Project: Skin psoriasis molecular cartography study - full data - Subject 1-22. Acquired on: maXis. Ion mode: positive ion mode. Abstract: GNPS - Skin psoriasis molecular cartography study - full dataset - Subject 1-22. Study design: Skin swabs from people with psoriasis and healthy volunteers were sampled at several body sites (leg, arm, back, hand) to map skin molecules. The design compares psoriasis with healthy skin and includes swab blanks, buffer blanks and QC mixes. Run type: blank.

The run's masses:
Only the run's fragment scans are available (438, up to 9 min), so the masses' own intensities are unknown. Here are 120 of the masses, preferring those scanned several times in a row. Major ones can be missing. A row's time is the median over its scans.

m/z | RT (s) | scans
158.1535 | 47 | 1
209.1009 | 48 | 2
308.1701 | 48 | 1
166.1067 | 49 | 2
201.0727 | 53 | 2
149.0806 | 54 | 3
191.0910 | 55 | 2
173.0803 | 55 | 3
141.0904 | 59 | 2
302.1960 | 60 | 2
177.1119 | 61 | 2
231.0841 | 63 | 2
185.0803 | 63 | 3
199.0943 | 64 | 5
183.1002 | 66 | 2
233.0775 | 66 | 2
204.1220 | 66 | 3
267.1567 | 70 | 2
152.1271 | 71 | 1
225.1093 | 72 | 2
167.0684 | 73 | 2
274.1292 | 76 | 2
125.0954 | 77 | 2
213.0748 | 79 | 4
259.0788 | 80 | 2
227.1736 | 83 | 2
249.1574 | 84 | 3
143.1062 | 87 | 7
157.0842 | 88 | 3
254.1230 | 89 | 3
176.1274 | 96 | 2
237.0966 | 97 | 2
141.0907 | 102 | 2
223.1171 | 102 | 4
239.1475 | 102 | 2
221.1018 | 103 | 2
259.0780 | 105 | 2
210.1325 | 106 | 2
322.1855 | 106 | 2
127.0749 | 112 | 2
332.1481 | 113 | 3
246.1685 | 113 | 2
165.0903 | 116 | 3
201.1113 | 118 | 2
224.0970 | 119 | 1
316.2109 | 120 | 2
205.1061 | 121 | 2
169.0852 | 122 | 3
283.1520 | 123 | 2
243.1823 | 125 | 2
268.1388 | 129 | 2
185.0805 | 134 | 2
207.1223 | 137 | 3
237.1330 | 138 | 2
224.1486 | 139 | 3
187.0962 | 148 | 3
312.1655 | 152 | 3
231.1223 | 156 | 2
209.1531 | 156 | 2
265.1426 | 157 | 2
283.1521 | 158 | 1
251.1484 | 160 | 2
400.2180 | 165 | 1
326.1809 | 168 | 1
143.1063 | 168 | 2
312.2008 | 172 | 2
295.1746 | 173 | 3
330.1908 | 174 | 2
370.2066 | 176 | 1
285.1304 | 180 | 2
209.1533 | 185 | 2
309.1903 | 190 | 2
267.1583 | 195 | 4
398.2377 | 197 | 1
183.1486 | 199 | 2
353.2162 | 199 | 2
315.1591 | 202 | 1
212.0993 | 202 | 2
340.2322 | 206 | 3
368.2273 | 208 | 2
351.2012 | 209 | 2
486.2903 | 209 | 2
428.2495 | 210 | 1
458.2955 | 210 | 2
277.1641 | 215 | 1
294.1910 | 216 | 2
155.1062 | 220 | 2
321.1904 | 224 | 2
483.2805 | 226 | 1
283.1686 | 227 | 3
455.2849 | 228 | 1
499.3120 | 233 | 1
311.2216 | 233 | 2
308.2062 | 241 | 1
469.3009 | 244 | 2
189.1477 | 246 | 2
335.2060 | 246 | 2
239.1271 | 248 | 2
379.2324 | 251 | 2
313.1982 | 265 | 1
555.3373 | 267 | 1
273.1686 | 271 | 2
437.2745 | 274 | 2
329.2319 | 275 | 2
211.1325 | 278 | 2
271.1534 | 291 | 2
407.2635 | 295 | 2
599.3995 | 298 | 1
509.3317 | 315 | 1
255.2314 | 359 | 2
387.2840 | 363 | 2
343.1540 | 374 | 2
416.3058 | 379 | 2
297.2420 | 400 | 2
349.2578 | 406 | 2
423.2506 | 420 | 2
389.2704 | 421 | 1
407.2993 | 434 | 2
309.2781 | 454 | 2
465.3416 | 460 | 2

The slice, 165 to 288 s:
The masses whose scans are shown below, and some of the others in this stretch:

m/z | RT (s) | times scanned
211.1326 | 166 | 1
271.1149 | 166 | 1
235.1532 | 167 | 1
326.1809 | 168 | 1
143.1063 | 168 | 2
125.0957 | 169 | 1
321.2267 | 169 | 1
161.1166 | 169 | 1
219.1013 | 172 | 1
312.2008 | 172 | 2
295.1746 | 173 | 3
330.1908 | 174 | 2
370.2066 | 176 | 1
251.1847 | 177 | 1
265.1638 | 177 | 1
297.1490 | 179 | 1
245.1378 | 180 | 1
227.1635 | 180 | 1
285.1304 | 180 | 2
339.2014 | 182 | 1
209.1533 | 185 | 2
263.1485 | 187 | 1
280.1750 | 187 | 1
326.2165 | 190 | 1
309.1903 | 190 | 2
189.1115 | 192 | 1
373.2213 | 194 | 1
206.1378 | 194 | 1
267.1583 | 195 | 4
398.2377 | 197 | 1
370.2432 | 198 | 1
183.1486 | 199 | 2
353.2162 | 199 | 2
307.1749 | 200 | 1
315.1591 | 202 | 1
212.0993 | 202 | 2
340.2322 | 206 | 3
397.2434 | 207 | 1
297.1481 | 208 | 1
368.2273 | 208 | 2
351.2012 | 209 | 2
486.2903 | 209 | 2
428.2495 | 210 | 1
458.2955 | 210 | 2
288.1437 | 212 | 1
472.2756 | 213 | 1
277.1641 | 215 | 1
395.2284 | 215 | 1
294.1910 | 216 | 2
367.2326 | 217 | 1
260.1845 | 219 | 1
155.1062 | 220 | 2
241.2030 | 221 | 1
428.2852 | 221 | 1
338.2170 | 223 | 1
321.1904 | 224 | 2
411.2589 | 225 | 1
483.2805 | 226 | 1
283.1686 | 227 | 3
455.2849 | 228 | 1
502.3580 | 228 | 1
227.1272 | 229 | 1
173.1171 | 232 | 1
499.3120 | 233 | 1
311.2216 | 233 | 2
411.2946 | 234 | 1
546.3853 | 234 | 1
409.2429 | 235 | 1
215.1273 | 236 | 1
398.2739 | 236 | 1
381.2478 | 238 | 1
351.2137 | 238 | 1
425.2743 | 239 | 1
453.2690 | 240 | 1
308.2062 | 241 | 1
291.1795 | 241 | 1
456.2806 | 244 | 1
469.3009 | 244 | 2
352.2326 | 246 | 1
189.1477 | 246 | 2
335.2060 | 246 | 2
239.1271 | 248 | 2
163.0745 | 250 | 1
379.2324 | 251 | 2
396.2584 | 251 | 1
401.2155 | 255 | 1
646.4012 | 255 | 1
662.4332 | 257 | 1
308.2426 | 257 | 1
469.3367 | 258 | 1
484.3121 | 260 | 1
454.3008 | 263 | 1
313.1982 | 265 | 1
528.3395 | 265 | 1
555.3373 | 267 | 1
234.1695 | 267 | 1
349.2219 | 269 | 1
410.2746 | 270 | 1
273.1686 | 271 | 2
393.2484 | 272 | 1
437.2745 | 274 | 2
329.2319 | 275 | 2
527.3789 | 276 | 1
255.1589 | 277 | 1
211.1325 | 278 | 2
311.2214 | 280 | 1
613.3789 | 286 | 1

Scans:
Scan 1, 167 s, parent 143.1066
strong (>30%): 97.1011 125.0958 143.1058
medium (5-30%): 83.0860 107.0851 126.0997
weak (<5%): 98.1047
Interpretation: Ion formula C8H15O2+; adduct and structure open. Estimated probability 1.00. Likely class: Lactones. May be an in-source fragment.
Fragment ions:
143.1058 precursor
125.0958 C8H13O+ (loss of H2O)
107.0851 C8H11+ (loss of 2 H2O)
97.1011 C7H13+ (loss of CH2O2)
83.0860 C6H11+ (loss of C2H4O2)

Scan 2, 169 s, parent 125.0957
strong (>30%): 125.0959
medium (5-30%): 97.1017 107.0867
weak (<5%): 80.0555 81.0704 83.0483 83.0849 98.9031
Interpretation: Ion formula C8H13O+; adduct and structure open. Estimated probability 1.00.
Fragment ions:
125.0959 precursor
97.1017 C7H13+ (loss of CO)
83.0849 C6H11+ (loss of C2H2O)
83.0483 C5H7O+ (loss of C3H6)
81.0704 C6H9+ (loss of C2H4O)

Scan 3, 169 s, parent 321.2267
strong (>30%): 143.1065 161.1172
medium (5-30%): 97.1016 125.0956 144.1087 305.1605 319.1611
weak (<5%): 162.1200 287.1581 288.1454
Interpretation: Ion formula C16H33O6+; adduct and structure open. Estimated probability 0.99.
Fragment ions:
161.1172 C8H17O3+ (loss of C8H16O3)
143.1065 C8H15O2+ (loss of C8H18O4)
125.0956 C8H13O+
97.1016 C7H13+

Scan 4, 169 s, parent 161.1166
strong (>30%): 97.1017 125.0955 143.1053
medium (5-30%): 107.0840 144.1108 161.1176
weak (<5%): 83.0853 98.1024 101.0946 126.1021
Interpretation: Ion formula C8H17O3+; adduct and structure open. Estimated probability 0.99.
Fragment ions:
161.1176 precursor
143.1053 C8H15O2+ (loss of H2O)
125.0955 C8H13O+ (loss of 2 H2O)
107.0840 C8H11+ (loss of 3 H2O)
101.0946 C6H13O+ (loss of C2H4O2)
97.1017 C7H13+ (loss of CH2O2 + H2O)

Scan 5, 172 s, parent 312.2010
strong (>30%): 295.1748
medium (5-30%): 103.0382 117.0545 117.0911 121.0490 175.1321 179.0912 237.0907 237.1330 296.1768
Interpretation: C13H30NO7+; most likely C13H26O7 as [M+NH4]+. No structure assigned. Estimated probability 0.97.
Fragment ions:
295.1748 C13H27O7+ (loss of NH3)
237.1330 C10H21O6+ (loss of C3H9NO)
179.0912 C7H15O5+ (loss of C6H15NO2)
175.1321 C9H19O3+ (loss of C4H11NO4)
121.0490 C4H9O4+ (loss of C9H21NO3)
117.0911 C6H13O2+ (loss of C7H17NO5)
117.0545 C5H9O3+
103.0382 C4H7O3+

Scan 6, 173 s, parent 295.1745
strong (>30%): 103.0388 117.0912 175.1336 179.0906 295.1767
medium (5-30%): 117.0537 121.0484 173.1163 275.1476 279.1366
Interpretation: Comes out with scan 5, and the two masses fit one molecule, C13H26O7, as [M+NH4]+ there and [M+H]+ here. The ion is then C13H27O7+.
Fragment ions:
295.1767 precursor
179.0906 C7H15O5+ (loss of C6H12O2)
175.1336 C9H19O3+ (loss of C4H8O4)
173.1163 C9H17O3+ (loss of C4H10O4)
121.0484 C4H9O4+ (loss of C9H18O3)
117.0912 C6H13O2+ (loss of C7H14O5)
117.0537 C5H9O3+ (loss of C8H18O4)
103.0388 C4H7O3+ (loss of C9H20O4)

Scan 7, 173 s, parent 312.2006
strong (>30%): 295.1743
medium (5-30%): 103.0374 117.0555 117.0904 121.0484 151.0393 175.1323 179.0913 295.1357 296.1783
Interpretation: C13H30NO7+; most likely C13H26O7 as [M+NH4]+. No structure assigned. Estimated probability 0.95.
Fragment ions:
295.1743 C13H27O7+ (loss of NH3)
179.0913 C7H15O5+ (loss of C6H15NO2)
175.1323 C9H19O3+ (loss of C4H11NO4)
151.0393 C8H7O3+
121.0484 C4H9O4+ (loss of C9H21NO3)
117.0904 C6H13O2+ (loss of C7H17NO5)
117.0555 C5H9O3+

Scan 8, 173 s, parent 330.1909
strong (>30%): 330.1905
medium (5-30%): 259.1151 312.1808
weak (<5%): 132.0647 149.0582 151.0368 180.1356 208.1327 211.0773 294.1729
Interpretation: Ion formula C16H28NO6+; adduct and structure open. Estimated probability 0.98.
Fragment ions:
330.1905 precursor
312.1808 C16H26NO5+ (loss of H2O)
259.1151 C12H19O6+ (loss of C4H9N)
208.1327 C12H18NO2+ (loss of C4H10O4)
149.0582 C9H9O2+
132.0647 C5H10NO3+ (loss of C11H18O3)

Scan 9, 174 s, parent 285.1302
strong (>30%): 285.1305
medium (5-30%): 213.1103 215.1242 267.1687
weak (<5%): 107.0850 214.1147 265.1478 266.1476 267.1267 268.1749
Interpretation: C12H22NaO6+; most likely C12H22O6 as [M+Na]+. No structure assigned. Estimated probability 0.92. Likely class: Carboxylic acids and derivatives.
Fragment ions:
285.1305 precursor
215.1242 C9H20NaO4+ (loss of C3H2O2)
107.0850 C8H11+

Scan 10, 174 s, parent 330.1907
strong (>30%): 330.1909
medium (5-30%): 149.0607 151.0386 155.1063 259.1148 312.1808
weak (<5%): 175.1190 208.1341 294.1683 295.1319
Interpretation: Tentative composition C16H28NO6+.

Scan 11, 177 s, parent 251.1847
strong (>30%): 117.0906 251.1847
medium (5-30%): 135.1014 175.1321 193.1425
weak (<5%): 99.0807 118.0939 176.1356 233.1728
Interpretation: Ion formula C12H27O5+; adduct and structure open. Estimated probability 1.00. Likely class: Organooxygen compounds.
Fragment ions:
251.1847 precursor
233.1728 C12H25O4+ (loss of H2O)
193.1425 C9H21O4+ (loss of C3H6O)
175.1321 C9H19O3+ (loss of C3H8O2)
135.1014 C6H15O3+ (loss of C6H12O2)
117.0906 C6H13O2+ (loss of C6H14O3)
99.0807 C6H11O+

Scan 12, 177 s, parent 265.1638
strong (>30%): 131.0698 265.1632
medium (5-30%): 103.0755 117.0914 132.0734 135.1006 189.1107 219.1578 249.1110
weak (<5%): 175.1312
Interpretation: Tentative composition C12H25O6+. Estimated probability 0.61.
Fragment ions:
265.1632 precursor
219.1578 C11H23O4+ (loss of CH2O2)
189.1107 C9H17O4+ (loss of C3H8O2)
175.1312 C9H19O3+ (loss of C3H6O3)
135.1006 C6H15O3+ (loss of C6H10O3)
131.0698 C6H11O3+ (loss of C6H14O3)
117.0914 C6H13O2+ (loss of C6H12O4)
103.0755 C5H11O2+ (loss of C7H14O4)
Ranked candidates for C12H24O6 [M+H]+:
CC(O)COC(C)COC(C)COC(C)C(=O)O (in silico) (9%)
2-[2-(2-hydroxypropoxy)propoxy]propyl 2-hydroxypropanoate, CC(O)COC(C)COC(C)COC(=O)C(C)O (7%)
18-Crown-6, C1COCCOCCOCCOCCOCCO1 (3%)
not listed (81%)

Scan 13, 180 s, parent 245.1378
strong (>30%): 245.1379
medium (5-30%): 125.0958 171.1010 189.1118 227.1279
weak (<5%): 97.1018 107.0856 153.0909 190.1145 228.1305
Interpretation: Ion formula C12H21O5+; adduct and structure open. Estimated probability 0.99.
Fragment ions:
245.1379 precursor
227.1279 C12H19O4+ (loss of H2O)
189.1118 C9H17O4+ (loss of C3H4O)
171.1010 C9H15O3+ (loss of C3H6O2)
153.0909 C9H13O2+ (loss of C3H8O3)
125.0958 C8H13O+ (loss of C4H8O4)
107.0856 C8H11+ (loss of C4H10O5)
97.1018 C7H13+ (loss of C5H8O5)

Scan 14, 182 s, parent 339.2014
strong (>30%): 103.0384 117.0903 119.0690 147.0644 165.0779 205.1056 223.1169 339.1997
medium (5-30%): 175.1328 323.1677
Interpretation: C15H31O8+; most likely C15H30O8 as [M+H]+. No structure assigned. Estimated probability 0.94.
Fragment ions:
339.1997 precursor
323.1677 C14H27O8+ (loss of CH4)
223.1169 C9H19O6+ (loss of C6H12O2)
205.1056 C9H17O5+ (loss of C6H14O3)
175.1328 C9H19O3+ (loss of C6H12O5)
147.0644 C6H11O4+ (loss of C9H20O4)
119.0690 C5H11O3+
117.0903 C6H13O2+
103.0384 C4H7O3+

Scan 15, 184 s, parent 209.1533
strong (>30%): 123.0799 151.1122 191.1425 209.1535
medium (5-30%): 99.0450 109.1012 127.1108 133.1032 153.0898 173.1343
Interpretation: Ion formula C13H21O2+; adduct and structure open. Estimated probability 1.00.
Fragment ions:
209.1535 precursor
191.1425 C13H19O+ (loss of H2O)
153.0898 C9H13O2+ (loss of C4H8)
151.1122 C10H15O+ (loss of C3H6O)
127.1108 C8H15O+ (loss of C5H6O)
123.0799 C8H11O+ (loss of C5H10O)
109.1012 C8H13+ (loss of C5H8O2)
99.0450 C5H7O2+ (loss of C8H14)

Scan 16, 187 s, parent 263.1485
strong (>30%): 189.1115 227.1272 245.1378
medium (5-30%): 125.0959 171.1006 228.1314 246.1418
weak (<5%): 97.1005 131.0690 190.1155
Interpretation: Tentatively the lipid MG 9:1;O2 (C12H22O6, [M+H]+). Estimated probability 0.51.
Fragment ions:
245.1378 C12H21O5+ (loss of H2O)
227.1272 C12H19O4+ (loss of 2 H2O)
189.1115 C9H17O4+ (loss of C3H6O2)
171.1006 C9H15O3+ (loss of C3H8O3)
125.0959 C8H13O+ (loss of C4H10O5)
97.1005 C7H13+ (loss of C5H10O6)

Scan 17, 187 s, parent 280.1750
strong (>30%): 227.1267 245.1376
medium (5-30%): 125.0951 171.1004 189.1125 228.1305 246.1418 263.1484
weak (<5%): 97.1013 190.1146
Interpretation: Appears at about the same time as scan 16, and together they fit one molecule, C12H22O6, as [M+H]+ there and [M+NH4]+ here. [M+NH4]+ of C12H22O6. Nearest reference: MG 9:1;O2; the fit is partial. Compound class: monoacylglycerol.
Fragment ions:
245.1376 C12H21O5+ (loss of H2O + NH3)
227.1267 C12H19O4+ (loss of 2 H2O + NH3)
171.1004 C9H15O3+
125.0951 C8H13O+

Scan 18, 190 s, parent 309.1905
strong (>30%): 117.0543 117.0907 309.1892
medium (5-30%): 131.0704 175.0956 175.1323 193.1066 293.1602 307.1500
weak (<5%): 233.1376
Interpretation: C14H29O7+; most likely C14H28O7 as [M+H]+. No structure assigned. Estimated probability 0.96.
Fragment ions:
309.1892 precursor
293.1602 C13H25O7+ (loss of CH4)
233.1376 C11H21O5+ (loss of C3H8O2)
193.1066 C8H17O5+ (loss of C6H12O2)
175.1323 C9H19O3+ (loss of C5H10O4)
175.0956 C8H15O4+ (loss of C6H14O3)
131.0704 C6H11O3+ (loss of C8H18O4)
117.0907 C6H13O2+ (loss of C8H16O5)
117.0543 C5H9O3+ (loss of C9H20O4)

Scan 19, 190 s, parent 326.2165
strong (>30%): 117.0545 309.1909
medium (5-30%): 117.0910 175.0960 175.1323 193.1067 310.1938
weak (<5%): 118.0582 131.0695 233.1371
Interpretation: Appears at about the same time as scan 18, and together they fit one molecule, C14H28O7, as [M+H]+ there and [M+NH4]+ here. The ion is then C14H32NO7+.
Fragment ions:
309.1909 C14H29O7+ (loss of NH3)
233.1371 C11H21O5+
193.1067 C8H17O5+ (loss of C6H15NO2)
175.1323 C9H19O3+ (loss of C5H13NO4)
175.0960 C8H15O4+
117.0910 C6H13O2+
117.0545 C5H9O3+

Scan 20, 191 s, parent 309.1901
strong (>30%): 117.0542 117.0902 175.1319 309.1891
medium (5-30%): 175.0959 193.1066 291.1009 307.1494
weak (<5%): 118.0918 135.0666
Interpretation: Ion formula C14H29O7+; adduct and structure open. Estimated probability 0.99.
Fragment ions:
309.1891 precursor
193.1066 C8H17O5+ (loss of C6H12O2)
175.1319 C9H19O3+ (loss of C5H10O4)
175.0959 C8H15O4+ (loss of C6H14O3)
117.0902 C6H13O2+ (loss of C8H16O5)
117.0542 C5H9O3+ (loss of C9H20O4)

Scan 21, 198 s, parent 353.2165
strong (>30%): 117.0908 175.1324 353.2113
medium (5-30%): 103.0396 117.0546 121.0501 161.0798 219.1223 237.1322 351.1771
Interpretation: C16H33O8+; most likely C16H32O8 as [M+H]+. No structure assigned. Estimated probability 0.95.
Fragment ions:
237.1322 C10H21O6+ (loss of C6H12O2)
219.1223 C10H19O5+ (loss of C6H14O3)
175.1324 C9H19O3+ (loss of C7H14O5)
161.0798 C7H13O4+ (loss of C9H20O4)
121.0501 C4H9O4+
117.0908 C6H13O2+
117.0546 C5H9O3+
103.0396 C4H7O3+

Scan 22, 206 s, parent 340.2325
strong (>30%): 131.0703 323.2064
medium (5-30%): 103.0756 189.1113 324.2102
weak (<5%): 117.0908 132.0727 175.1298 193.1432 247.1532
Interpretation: C15H34NO7+; most likely C15H30O7 as [M+NH4]+. No structure assigned. Estimated probability 0.97.
Fragment ions:
323.2064 C15H31O7+ (loss of NH3)
131.0703 C6H11O3+
117.0908 C6H13O2+
103.0756 C5H11O2+
Ranked candidates for C15H30O7 [M+NH4]+:
CC(O)COC(C)COC(C)COC(C)COC(C)C(=O)O (in silico) (19%)
not listed (81%)

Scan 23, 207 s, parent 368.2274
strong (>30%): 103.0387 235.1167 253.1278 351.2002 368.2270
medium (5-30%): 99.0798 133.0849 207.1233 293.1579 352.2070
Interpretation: C16H34NO8+; most likely C16H30O8 as [M+NH4]+. No structure assigned. Estimated probability 0.93.
Fragment ions:
368.2270 precursor
351.2002 C16H31O8+ (loss of NH3)
293.1579 C13H25O7+ (loss of C3H9NO)
253.1278 C10H21O7+ (loss of C6H13NO)
235.1167 C10H19O6+ (loss of C6H15NO2)
207.1233 C9H19O5+ (loss of C7H15NO3)
133.0849 C6H13O3+
103.0387 C4H7O3+
99.0798 C6H11O+

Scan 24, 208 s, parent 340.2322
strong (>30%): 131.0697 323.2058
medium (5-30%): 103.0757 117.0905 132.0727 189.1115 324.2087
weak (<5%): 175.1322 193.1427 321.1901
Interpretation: C15H34NO7+; most likely C15H30O7 as [M+NH4]+. No structure assigned. Estimated probability 0.97.
Fragment ions:
323.2058 C15H31O7+ (loss of NH3)
193.1427 C9H21O4+ (loss of C6H13NO3)
131.0697 C6H11O3+
117.0905 C6H13O2+
103.0757 C5H11O2+
Ranked candidates for C15H30O7 [M+NH4]+:
CC(O)COC(C)COC(C)COC(C)COC(C)C(=O)O (in silico) (19%)
not listed (81%)

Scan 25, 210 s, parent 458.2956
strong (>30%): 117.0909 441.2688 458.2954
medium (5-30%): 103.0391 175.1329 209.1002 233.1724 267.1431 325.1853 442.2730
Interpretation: C20H44NO10+; most likely C20H40O10 as [M+NH4]+. No structure assigned. Estimated probability 0.97.
Fragment ions:
458.2954 precursor
441.2688 C20H41O10+ (loss of NH3)
325.1853 C14H29O8+ (loss of C6H15NO2)
267.1431 C11H23O7+ (loss of C9H21NO3)
233.1724 C12H25O4+
209.1002 C8H17O6+
175.1329 C9H19O3+
117.0909 C6H13O2+
103.0391 C4H7O3+

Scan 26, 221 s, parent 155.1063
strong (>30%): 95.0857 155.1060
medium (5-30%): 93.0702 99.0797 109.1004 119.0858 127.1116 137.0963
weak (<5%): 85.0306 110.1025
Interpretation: Ion formula C9H15O2+; adduct and structure open. Estimated probability 1.00.
Fragment ions:
155.1060 precursor
137.0963 C9H13O+ (loss of H2O)
127.1116 C8H15O+ (loss of CO)
119.0858 C9H11+ (loss of 2 H2O)
109.1004 C8H13+ (loss of CH2O2)
99.0797 C6H11O+ (loss of C3H4O)
95.0857 C7H11+ (loss of C2H4O2)
93.0702 C7H9+ (loss of C2H6O2)

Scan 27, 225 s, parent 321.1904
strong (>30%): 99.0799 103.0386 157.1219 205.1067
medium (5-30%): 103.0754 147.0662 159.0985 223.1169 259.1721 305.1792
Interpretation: Ion formula C15H29O7+; adduct and structure open. Another ion of the same compound would help confirm this. Estimated probability 0.95.
Fragment ions:
223.1169 C9H19O6+ (loss of C6H10O)
205.1067 C9H17O5+ (loss of C6H12O2)
157.1219 C9H17O2+ (loss of C6H12O5)
103.0754 C5H11O2+
103.0386 C4H7O3+
99.0799 C6H11O+

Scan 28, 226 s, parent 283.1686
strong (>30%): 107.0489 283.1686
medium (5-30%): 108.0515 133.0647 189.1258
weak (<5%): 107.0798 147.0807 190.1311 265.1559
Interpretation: Ion formula C19H23O2+; adduct and structure open. Estimated probability 1.00.
Fragment ions:
283.1686 precursor
189.1258 C13H17O+ (loss of C6H6O)
147.0807 C10H11O+ (loss of C9H12O)
133.0647 C9H9O+ (loss of C10H14O)
107.0489 C7H7O+ (loss of C12H16O)
Ranked candidates for C19H24O3 [M+H-H2O]+:
Centrolobol, Oc1ccc(CCCCC(O)CCc2ccc(O)cc2)cc1 (10%)
not listed (90%)

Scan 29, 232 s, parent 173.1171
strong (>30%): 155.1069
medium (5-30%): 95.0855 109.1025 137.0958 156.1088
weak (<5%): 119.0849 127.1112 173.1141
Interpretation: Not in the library, but it fragments like delta-Decalactone (CCCCCC1CCCC(=O)O1) offset by +1.9793 = +O -CH2. Formula C9H16O3, [M+H]+. Treat the relationship as a lead only.
Fragment ions:
155.1069 C9H15O2+ (loss of H2O)
137.0958 C9H13O+ (loss of 2 H2O)
127.1112 C8H15O+ (loss of CH2O2)
95.0855 C7H11+ (loss of C2H6O3)

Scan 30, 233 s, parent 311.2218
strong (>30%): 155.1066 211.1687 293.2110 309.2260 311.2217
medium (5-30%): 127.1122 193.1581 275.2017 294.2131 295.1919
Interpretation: Ion formula C18H31O4+; adduct and structure open. Estimated probability 0.93.
Fragment ions:
311.2217 precursor
295.1919 C17H27O4+ (loss of CH4)
293.2110 C18H29O3+ (loss of H2O)
275.2017 C18H27O2+ (loss of 2 H2O)
211.1687 C13H23O2+ (loss of C5H8O2)
193.1581 C13H21O+ (loss of C5H10O3)
155.1066 C9H15O2+ (loss of C9H16O2)
127.1122 C8H15O+ (loss of C10H16O3)

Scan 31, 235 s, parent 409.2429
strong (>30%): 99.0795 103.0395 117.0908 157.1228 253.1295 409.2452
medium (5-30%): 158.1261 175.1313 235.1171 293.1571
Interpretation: Tentative composition C19H37O9+. Estimated probability 0.65.
Fragment ions:
293.1571 C13H25O7+ (loss of C6H12O2)
253.1295 C10H21O7+ (loss of C9H16O2)
235.1171 C10H19O6+ (loss of C9H18O3)
175.1313 C9H19O3+
157.1228 C9H17O2+
117.0908 C6H13O2+
103.0395 C4H7O3+
99.0795 C6H11O+

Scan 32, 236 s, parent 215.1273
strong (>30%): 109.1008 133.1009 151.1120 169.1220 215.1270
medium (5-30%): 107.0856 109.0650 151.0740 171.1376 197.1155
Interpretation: C11H19O4+; most likely C11H18O4 as [M+H]+. No structure assigned. Estimated probability 0.95.
Fragment ions:
215.1270 precursor
197.1155 C11H17O3+ (loss of H2O)
171.1376 C10H19O2+ (loss of CO2)
169.1220 C10H17O2+ (loss of CH2O2)
151.1120 C10H15O+ (loss of CH2O2 + H2O)
151.0740 C9H11O2+
133.1009 C10H13+
109.1008 C8H13+ (loss of C3H6O4)
109.0650 C7H9O+ (loss of C4H10O3)
107.0856 C8H11+ (loss of C3H8O4)

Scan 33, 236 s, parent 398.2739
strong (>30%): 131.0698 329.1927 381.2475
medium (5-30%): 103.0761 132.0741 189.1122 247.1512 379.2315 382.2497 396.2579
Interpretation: C18H40NO8+; most likely C18H36O8 as [M+NH4]+. No structure assigned. Estimated probability 0.97.
Fragment ions:
381.2475 C18H37O8+ (loss of NH3)
189.1122 C9H17O4+
131.0698 C6H11O3+
103.0761 C5H11O2+
Ranked candidates for C18H36O8 [M+NH4]+:
CC(O)COC(C)COC(C)COC(C)COC(C)COC(C)C(=O)O (in silico) (15%)
CC(O)COC(C)COC(C)COC(C)C(=O)OC(C)COC(C)CO (9%)
CC(O)COC(C)COC(C)COC(C)COC(C)COCCC(=O)O (5%)
not listed (71%)

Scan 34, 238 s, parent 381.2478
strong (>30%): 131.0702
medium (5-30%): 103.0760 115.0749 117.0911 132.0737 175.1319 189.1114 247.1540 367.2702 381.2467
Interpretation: Appears at about the same time as scan 33, and the two masses fit one molecule, C18H36O8, as [M+NH4]+ there and [M+H]+ here. So this ion is probably C18H37O8+.
Fragment ions:
381.2467 precursor
247.1540 C12H23O5+ (loss of C6H14O3)
189.1114 C9H17O4+ (loss of C9H20O4)
175.1319 C9H19O3+
131.0702 C6H11O3+
117.0911 C6H13O2+
115.0749 C6H11O2+
103.0760 C5H11O2+
Ranked candidates for C18H36O8 [M+H]+:
CC(O)COC(C)COC(C)COC(C)COC(C)COC(C)C(=O)O (in silico) (15%)
CC(O)COC(C)COC(C)COC(C)C(=O)OC(C)COC(C)CO (9%)
CC(O)COC(C)COC(C)COC(C)COC(C)COCCC(=O)O (4%)
not listed (72%)

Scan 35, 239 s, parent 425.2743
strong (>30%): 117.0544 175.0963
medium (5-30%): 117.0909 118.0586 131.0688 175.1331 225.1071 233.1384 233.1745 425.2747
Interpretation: C20H41O9+; most likely C20H40O9 as [M+H]+. No structure assigned. Estimated probability 0.94.
Fragment ions:
425.2747 precursor
233.1745 C12H25O4+ (loss of C8H16O5)
233.1384 C11H21O5+ (loss of C9H20O4)
175.1331 C9H19O3+
175.0963 C8H15O4+
131.0688 C6H11O3+
117.0909 C6H13O2+
117.0544 C5H9O3+
Ranked candidates for C20H40O9 [M+H]+:
CC(O)COC(C)COC(C)COC(C)COC(C)COC(C)COCC(=O)O (in silico) (14%)
CC(CO)OCC(C)OCC(C)OCC(C)OCC(C)OCC(C)OCC(=O)O (in silico) (3%)
not listed (83%)

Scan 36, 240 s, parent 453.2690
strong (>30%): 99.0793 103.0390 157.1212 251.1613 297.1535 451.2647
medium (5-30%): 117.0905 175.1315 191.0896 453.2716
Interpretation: Ion formula C21H41O10+; adduct and structure open. Estimated probability 0.97.
Fragment ions:
297.1535 C12H25O8+ (loss of C9H16O2)
191.0896 C8H15O5+
175.1315 C9H19O3+
157.1212 C9H17O2+
117.0905 C6H13O2+
103.0390 C4H7O3+
99.0793 C6H11O+

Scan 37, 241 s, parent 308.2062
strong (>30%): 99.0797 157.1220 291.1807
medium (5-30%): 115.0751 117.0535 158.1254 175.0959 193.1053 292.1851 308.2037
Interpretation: C14H30NO6+; most likely C14H26O6 as [M+NH4]+. No structure assigned. Estimated probability 0.97.
Fragment ions:
308.2037 precursor
291.1807 C14H27O6+ (loss of NH3)
193.1053 C8H17O5+ (loss of C6H13NO)
175.0959 C8H15O4+ (loss of C6H15NO2)
157.1220 C9H17O2+ (loss of C5H13NO4)
117.0535 C5H9O3+ (loss of C9H21NO3)
115.0751 C6H11O2+ (loss of C8H19NO4)
99.0797 C6H11O+

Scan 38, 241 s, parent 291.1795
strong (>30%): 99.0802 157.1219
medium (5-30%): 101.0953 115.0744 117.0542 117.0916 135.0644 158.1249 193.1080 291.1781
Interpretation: Comes out with scan 37, and together they fit one molecule, C14H26O6, as [M+NH4]+ there and [M+H]+ here. That would make the ion C14H27O6+.
Fragment ions:
291.1781 precursor
193.1080 C8H17O5+ (loss of C6H10O)
157.1219 C9H17O2+ (loss of C5H10O4)
135.0644 C5H11O4+ (loss of C9H16O2)
117.0916 C6H13O2+ (loss of C8H14O4)
117.0542 C5H9O3+ (loss of C9H18O3)
115.0744 C6H11O2+ (loss of C8H16O4)
101.0953 C6H13O+ (loss of C8H14O5)
99.0802 C6H11O+ (loss of C8H16O5)

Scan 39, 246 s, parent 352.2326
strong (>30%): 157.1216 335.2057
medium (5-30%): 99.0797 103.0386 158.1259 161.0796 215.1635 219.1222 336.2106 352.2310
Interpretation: C16H34NO7+; most likely C16H30O7 as [M+NH4]+. No structure assigned. Estimated probability 0.98.
Fragment ions:
352.2310 precursor
335.2057 C16H31O7+ (loss of NH3)
219.1222 C10H19O5+ (loss of C6H15NO2)
215.1635 C12H23O3+ (loss of C4H11NO4)
161.0796 C7H13O4+ (loss of C9H21NO3)
157.1216 C9H17O2+ (loss of C7H17NO5)
103.0386 C4H7O3+
99.0797 C6H11O+

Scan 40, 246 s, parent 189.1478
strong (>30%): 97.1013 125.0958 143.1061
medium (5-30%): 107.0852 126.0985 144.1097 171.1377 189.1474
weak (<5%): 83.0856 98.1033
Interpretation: C10H21O3+; most likely C10H20O3 as [M+H]+. No structure assigned. Estimated probability 0.99. Likely class: Fatty Acyls.
Fragment ions:
189.1474 precursor
171.1377 C10H19O2+ (loss of H2O)
143.1061 C8H15O2+ (loss of C2H6O)
125.0958 C8H13O+
107.0852 C8H11+
97.1013 C7H13+ (loss of C3H8O3)
Ranked candidates for C10H20O3 [M+H]+:
ethyl 8-hydroxyoctanoate, CCOC(=O)CCCCCCCO (44%)
r-ethyl-3-hydroxyoctanoate, CCCCCC(O)CC(=O)OCC (3%)
not listed (53%)

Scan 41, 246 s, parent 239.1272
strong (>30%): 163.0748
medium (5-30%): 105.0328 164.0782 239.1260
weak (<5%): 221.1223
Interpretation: C13H19O4+; most likely C13H18O4 as [M+H]+. No structure assigned. Estimated probability 1.00. Likely class: Benzene and substituted derivatives.
Fragment ions:
239.1260 precursor
163.0748 C10H11O2+ (loss of C3H8O2)
105.0328 C7H5O+ (loss of C6H14O3)

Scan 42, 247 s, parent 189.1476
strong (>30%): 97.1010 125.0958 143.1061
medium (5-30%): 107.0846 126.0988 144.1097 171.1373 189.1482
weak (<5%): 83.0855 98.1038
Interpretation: C10H21O3+; most likely C10H20O3 as [M+H]+. No structure assigned. Estimated probability 0.99. Likely class: Fatty Acyls.
Fragment ions:
189.1482 precursor
171.1373 C10H19O2+ (loss of H2O)
143.1061 C8H15O2+ (loss of C2H6O)
125.0958 C8H13O+
107.0846 C8H11+
97.1010 C7H13+ (loss of C3H8O3)
83.0855 C6H11+ (loss of C4H10O3)
Ranked candidates for C10H20O3 [M+H]+:
ethyl 8-hydroxyoctanoate, CCOC(=O)CCCCCCCO (44%)
r-ethyl-3-hydroxyoctanoate, CCCCCC(O)CC(=O)OCC (3%)
not listed (53%)

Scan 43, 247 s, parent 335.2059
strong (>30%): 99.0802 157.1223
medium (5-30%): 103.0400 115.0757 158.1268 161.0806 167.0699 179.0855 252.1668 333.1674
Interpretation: Elutes with scan 39, and together they fit one molecule, C16H30O7, as [M+NH4]+ there and [M+H]+ here. So this ion is probably C16H31O7+.
Fragment ions:
179.0855 C14H11+
167.0699 C9H11O3+
161.0806 C7H13O4+ (loss of C9H18O3)
157.1223 C9H17O2+ (loss of C7H14O5)
115.0757 C6H11O2+
99.0802 C6H11O+

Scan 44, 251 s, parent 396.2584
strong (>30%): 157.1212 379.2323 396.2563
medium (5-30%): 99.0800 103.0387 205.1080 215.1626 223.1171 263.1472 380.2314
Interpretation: C18H38NO8+; most likely C18H34O8 as [M+NH4]+. No structure assigned. Estimated probability 0.98. Likely class: Carboxylic acids and derivatives.
Fragment ions:
396.2563 precursor
379.2323 C18H35O8+ (loss of NH3)
263.1472 C12H23O6+ (loss of C6H15NO2)
223.1171 C9H19O6+ (loss of C9H19NO2)
215.1626 C12H23O3+ (loss of C6H15NO5)
205.1080 C9H17O5+ (loss of C9H21NO3)
157.1212 C9H17O2+
103.0387 C4H7O3+
99.0800 C6H11O+

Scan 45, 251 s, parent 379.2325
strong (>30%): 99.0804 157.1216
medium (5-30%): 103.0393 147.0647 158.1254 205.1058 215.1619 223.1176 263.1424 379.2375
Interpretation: Elutes with scan 44, and together they fit one molecule, C18H34O8, as [M+NH4]+ there and [M+H]+ here. The ion is then C18H35O8+.
Fragment ions:
223.1176 C9H19O6+ (loss of C9H16O2)
215.1619 C12H23O3+ (loss of C6H12O5)
205.1058 C9H17O5+ (loss of C9H18O3)
157.1216 C9H17O2+
147.0647 C6H11O4+
103.0393 C4H7O3+
99.0804 C6H11O+

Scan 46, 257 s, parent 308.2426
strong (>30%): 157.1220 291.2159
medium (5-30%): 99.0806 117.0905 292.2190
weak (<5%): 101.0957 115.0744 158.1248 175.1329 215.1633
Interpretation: C15H34NO5+; most likely C15H30O5 as [M+NH4]+. No structure assigned. Estimated probability 0.92.
Fragment ions:
291.2159 C15H31O5+ (loss of NH3)
215.1633 C12H23O3+
175.1329 C9H19O3+ (loss of C6H15NO2)
157.1220 C9H17O2+
117.0905 C6H13O2+ (loss of C9H21NO3)
99.0806 C6H11O+
Ranked candidates for C15H30O5 [M+NH4]+:
C=CCOCC(C)OCC(C)OCC(C)OCC(C)O (14%)
not listed (86%)

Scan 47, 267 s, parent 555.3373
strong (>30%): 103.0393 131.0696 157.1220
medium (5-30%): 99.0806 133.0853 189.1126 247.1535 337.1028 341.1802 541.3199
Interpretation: C26H51O12+; most likely C26H50O12 as [M+H]+. No structure assigned. Estimated probability 0.83.
Fragment ions:
541.3199 C25H49O12+ (loss of CH2)
341.1802 C14H29O9+
247.1535 C12H23O5+
189.1126 C9H17O4+
157.1220 C9H17O2+
133.0853 C6H13O3+
131.0696 C6H11O3+
103.0393 C4H7O3+
99.0806 C6H11O+

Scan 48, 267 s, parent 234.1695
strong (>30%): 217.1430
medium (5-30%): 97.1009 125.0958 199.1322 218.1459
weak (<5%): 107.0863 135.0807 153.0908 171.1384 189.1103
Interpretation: Ion formula C11H24NO4+; adduct and structure open. Estimated probability 1.00.
Fragment ions:
217.1430 C11H21O4+ (loss of NH3)
199.1322 C11H19O3+ (loss of H2O + NH3)
125.0958 C8H13O+
97.1009 C7H13+ (loss of C4H11NO4)

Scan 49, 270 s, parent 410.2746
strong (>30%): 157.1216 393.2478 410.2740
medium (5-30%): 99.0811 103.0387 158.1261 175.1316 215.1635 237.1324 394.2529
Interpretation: C19H40NO8+; most likely C19H36O8 as [M+NH4]+. No structure assigned. Estimated probability 0.98. Likely class: Carboxylic acids and derivatives.
Fragment ions:
410.2740 precursor
393.2478 C19H37O8+ (loss of NH3)
237.1324 C10H21O6+ (loss of C9H19NO2)
215.1635 C12H23O3+ (loss of C7H17NO5)
175.1316 C9H19O3+
157.1216 C9H17O2+
103.0387 C4H7O3+
99.0811 C6H11O+

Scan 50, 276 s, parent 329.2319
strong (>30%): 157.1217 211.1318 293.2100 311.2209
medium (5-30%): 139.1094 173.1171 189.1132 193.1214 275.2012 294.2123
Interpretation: C18H33O5+; most likely C18H32O5 as [M+H]+. No structure assigned. Estimated probability 0.84.
Fragment ions:
311.2209 C18H31O4+ (loss of H2O)
293.2100 C18H29O3+ (loss of 2 H2O)
275.2012 C18H27O2+ (loss of 3 H2O)
211.1318 C12H19O3+ (loss of C6H14O2)
173.1171 C9H17O3+ (loss of C9H16O2)
157.1217 C9H17O2+ (loss of C9H16O3)

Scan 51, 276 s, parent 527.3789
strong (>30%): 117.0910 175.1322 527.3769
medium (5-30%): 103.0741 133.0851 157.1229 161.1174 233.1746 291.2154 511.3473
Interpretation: C26H55O10+; most likely C26H54O10 as [M+H]+. No structure assigned. Estimated probability 0.94. Likely class: Organooxygen compounds.
Fragment ions:
527.3769 precursor
511.3473 C25H51O10+ (loss of CH4)
291.2154 C15H31O5+
233.1746 C12H25O4+
175.1322 C9H19O3+
161.1174 C8H17O3+
157.1229 C9H17O2+
133.0851 C6H13O3+
117.0910 C6H13O2+
103.0741 C5H11O2+

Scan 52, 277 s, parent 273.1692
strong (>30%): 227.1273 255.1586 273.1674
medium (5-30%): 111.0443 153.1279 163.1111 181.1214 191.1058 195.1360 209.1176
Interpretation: C14H25O5+; most likely C14H24O5 as [M+H]+. No structure assigned. Estimated probability 0.91.
Fragment ions:
273.1674 precursor
255.1586 C14H23O4+ (loss of H2O)
227.1273 C12H19O4+ (loss of C2H6O)
209.1176 C12H17O3+
195.1360 C12H19O2+ (loss of C2H6O3)
191.1058 C12H15O2+
181.1214 C11H17O2+ (loss of C3H8O3)
163.1111 C11H15O+
153.1279 C10H17O+ (loss of C4H8O4)
111.0443 C6H7O2+ (loss of C8H18O3)

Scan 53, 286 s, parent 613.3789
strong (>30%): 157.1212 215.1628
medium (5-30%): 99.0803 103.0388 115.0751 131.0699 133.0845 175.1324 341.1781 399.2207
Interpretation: C29H57O13+; most likely C29H56O13 as [M+H]+. No structure assigned. Estimated probability 0.95. Likely class: Carboxylic acids and derivatives.
Fragment ions:
399.2207 C17H35O10+
341.1781 C14H29O9+
215.1628 C12H23O3+
175.1324 C9H19O3+
157.1212 C9H17O2+
133.0845 C6H13O3+
131.0699 C6H11O3+
115.0751 C6H11O2+
103.0388 C4H7O3+
99.0803 C6H11O+

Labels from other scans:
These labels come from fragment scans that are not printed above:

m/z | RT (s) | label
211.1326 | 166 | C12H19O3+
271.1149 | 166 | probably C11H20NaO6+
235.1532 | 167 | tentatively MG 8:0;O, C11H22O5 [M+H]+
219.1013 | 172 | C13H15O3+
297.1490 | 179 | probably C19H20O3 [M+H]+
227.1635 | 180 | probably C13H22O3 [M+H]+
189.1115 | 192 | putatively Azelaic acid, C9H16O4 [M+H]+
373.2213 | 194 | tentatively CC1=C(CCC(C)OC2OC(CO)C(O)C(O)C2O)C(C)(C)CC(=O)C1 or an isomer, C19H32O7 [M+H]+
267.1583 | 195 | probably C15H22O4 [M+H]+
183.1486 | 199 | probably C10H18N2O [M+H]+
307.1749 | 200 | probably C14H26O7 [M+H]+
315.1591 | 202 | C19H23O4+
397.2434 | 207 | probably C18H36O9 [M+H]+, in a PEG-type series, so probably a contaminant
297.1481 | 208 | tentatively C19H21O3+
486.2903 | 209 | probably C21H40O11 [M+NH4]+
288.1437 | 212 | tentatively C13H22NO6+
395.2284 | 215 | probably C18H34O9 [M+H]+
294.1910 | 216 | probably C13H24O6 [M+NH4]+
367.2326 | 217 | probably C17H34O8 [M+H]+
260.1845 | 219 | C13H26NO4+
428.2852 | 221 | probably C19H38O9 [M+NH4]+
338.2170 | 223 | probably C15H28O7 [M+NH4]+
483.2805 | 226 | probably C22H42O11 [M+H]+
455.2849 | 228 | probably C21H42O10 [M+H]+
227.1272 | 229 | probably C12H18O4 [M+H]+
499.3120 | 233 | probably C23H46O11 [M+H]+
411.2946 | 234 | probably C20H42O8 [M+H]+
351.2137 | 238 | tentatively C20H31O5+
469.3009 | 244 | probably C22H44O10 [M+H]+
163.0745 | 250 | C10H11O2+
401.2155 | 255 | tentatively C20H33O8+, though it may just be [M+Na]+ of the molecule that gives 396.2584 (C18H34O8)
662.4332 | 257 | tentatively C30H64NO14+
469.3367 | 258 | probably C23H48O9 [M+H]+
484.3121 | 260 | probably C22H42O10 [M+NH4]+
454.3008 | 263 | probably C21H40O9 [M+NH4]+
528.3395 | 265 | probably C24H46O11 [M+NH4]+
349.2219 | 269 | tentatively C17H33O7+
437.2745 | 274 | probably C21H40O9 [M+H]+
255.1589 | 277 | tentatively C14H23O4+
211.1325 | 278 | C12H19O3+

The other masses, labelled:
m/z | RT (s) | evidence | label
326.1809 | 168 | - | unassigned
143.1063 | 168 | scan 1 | C8H15O2+
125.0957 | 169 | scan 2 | C8H13O+
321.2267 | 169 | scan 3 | C16H33O6+
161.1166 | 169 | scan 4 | C8H17O3+
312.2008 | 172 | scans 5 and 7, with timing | probably [M+NH4]+ of the molecule that gives 295.1746 (C13H26O7)
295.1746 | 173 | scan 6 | probably C13H26O7 [M+H]+
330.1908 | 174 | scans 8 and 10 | C16H28NO6+
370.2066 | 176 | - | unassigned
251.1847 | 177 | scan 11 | C12H27O5+
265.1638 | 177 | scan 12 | tentatively C12H25O6+, in a PEG-type series, so probably a contaminant
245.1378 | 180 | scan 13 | C12H21O5+
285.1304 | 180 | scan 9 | probably C12H22O6 [M+Na]+
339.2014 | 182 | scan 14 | probably C15H30O8 [M+H]+
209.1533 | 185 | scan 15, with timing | probably [M+H-H2O]+ of the molecule that gives 227.1635 (C13H22O3)
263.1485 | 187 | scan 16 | tentatively MG 9:1;O2, C12H22O6 [M+H]+
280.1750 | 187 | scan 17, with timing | probably [M+NH4]+ of the molecule that gives 263.1485 (tentatively MG 9:1;O2)
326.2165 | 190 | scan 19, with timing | probably [M+NH4]+ of the molecule that gives 309.1903 (C14H28O7), in a PEG-type series, so probably a contaminant
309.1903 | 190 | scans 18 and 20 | probably C14H28O7 [M+H]+, in a PEG-type series, so probably a contaminant
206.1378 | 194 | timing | probably [M+NH4]+ of the molecule that gives 189.1115 (putatively Azelaic acid)
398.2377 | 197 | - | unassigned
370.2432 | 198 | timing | probably [M+NH4]+ of the molecule that gives 353.2162 (C16H32O8), in a PEG-type series, so probably a contaminant
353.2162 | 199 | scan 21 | probably C16H32O8 [M+H]+, in a PEG-type series, so probably a contaminant
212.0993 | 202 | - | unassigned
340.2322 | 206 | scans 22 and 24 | probably C15H30O7 [M+NH4]+
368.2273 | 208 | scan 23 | probably C16H30O8 [M+NH4]+
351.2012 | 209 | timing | probably [M+H]+ of the molecule that gives 368.2273 (C16H30O8)
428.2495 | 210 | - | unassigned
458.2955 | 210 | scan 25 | probably C20H40O10 [M+NH4]+
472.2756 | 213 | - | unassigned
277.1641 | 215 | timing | probably [M+H]+ of the molecule that gives 294.1910 (C13H24O6)
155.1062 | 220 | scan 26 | C9H15O2+
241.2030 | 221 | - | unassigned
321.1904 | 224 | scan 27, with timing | probably [M+H]+ of the molecule that gives 338.2170 (C15H28O7)
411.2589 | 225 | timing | probably [M+H]+ of the molecule that gives 428.2852 (C19H38O9)
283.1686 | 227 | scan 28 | C19H23O2+
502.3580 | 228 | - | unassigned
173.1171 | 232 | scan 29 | probably C9H16O3 [M+H]+
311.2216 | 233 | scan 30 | C18H31O4+
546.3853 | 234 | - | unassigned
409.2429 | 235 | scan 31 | tentatively C19H37O9+
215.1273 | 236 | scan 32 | probably C11H18O4 [M+H]+
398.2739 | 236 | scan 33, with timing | probably [M+NH4]+ of the molecule that gives 381.2478 (C18H36O8)
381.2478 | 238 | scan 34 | probably C18H36O8 [M+H]+
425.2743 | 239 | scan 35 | probably C20H40O9 [M+H]+
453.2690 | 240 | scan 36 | C21H41O10+
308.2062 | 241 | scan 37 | probably C14H26O6 [M+NH4]+
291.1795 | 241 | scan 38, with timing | probably [M+H]+ of the molecule that gives 308.2062 (C14H26O6)
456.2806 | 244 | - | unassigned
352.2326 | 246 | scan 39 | probably C16H30O7 [M+NH4]+
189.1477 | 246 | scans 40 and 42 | probably C10H20O3 [M+H]+
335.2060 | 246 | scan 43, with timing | probably [M+H]+ of the molecule that gives 352.2326 (C16H30O7)
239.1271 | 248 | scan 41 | probably C13H18O4 [M+H]+
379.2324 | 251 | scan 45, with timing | probably [M+H]+ of the molecule that gives 396.2584 (C18H34O8)
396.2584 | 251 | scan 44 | probably C18H34O8 [M+NH4]+
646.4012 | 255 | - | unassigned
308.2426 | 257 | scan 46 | probably C15H30O5 [M+NH4]+
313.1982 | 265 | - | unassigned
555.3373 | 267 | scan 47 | probably C26H50O12 [M+H]+
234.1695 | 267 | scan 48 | C11H24NO4+
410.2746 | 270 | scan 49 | probably C19H36O8 [M+NH4]+
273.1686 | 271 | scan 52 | probably C14H24O5 [M+H]+
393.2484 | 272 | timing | probably [M+H]+ of the molecule that gives 410.2746 (C19H36O8)
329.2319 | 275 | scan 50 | probably C18H32O5 [M+H]+
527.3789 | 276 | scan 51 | probably C26H54O10 [M+H]+
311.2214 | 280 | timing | probably [M+H-H2O]+ of the molecule that gives 329.2319 (C18H32O5)
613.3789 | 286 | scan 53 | probably C29H56O13 [M+H]+

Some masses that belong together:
- At 173 s, 2 masses probably come from one molecule, C13H26O7: 295.1746 [M+H]+ and 312.2008 [M+NH4]+.
- At 180 s, 2 masses probably come from one molecule, C13H22O3: 227.1635 [M+H]+ and 209.1533 [M+H-H2O]+.
- At 187 s, 2 masses probably come from one molecule, tentatively MG 9:1;O2 (C12H22O6): 263.1485 [M+H]+ and 280.1750 [M+NH4]+.
- At 190 s, 2 masses probably come from one molecule, C14H28O7, in a PEG-type series, so probably a contaminant: 309.1903 [M+H]+ and 326.2165 [M+NH4]+.
- At 192 s, 2 masses probably come from one molecule, putatively Azelaic acid (C9H16O4): 189.1115 [M+H]+ and 206.1378 [M+NH4]+.
- At 199 s, 2 masses probably come from one molecule, C16H32O8, in a PEG-type series, so probably a contaminant: 353.2162 [M+H]+ and 370.2432 [M+NH4]+.
- At 208 s, 2 masses probably come from one molecule, C16H30O8: 368.2273 [M+NH4]+ and 351.2012 [M+H]+.
- At 216 s, 2 masses probably come from one molecule, C13H24O6: 294.1910 [M+NH4]+ and 277.1641 [M+H]+.
- At 221 s, 2 masses probably come from one molecule, C19H38O9: 428.2852 [M+NH4]+ and 411.2589 [M+H]+.
- At 223 s, 2 masses probably come from one molecule, C15H28O7: 338.2170 [M+NH4]+ and 321.1904 [M+H]+.
- At 238 s, 2 masses probably come from one molecule, C18H36O8: 381.2478 [M+H]+ and 398.2739 [M+NH4]+.
- At 241 s, 2 masses probably come from one molecule, C14H26O6: 308.2062 [M+NH4]+ and 291.1795 [M+H]+.
- At 246 s, 2 masses probably come from one molecule, C16H30O7: 352.2326 [M+NH4]+ and 335.2060 [M+H]+.
- At 251 s, 2 masses probably come from one molecule, C18H34O8: 396.2584 [M+NH4]+ and 379.2324 [M+H]+.
- At 270 s, 2 masses probably come from one molecule, C19H36O8: 410.2746 [M+NH4]+ and 393.2484 [M+H]+.
- At 275 s, 2 masses probably come from one molecule, C18H32O5: 329.2319 [M+H]+ and 311.2214 [M+H-H2O]+.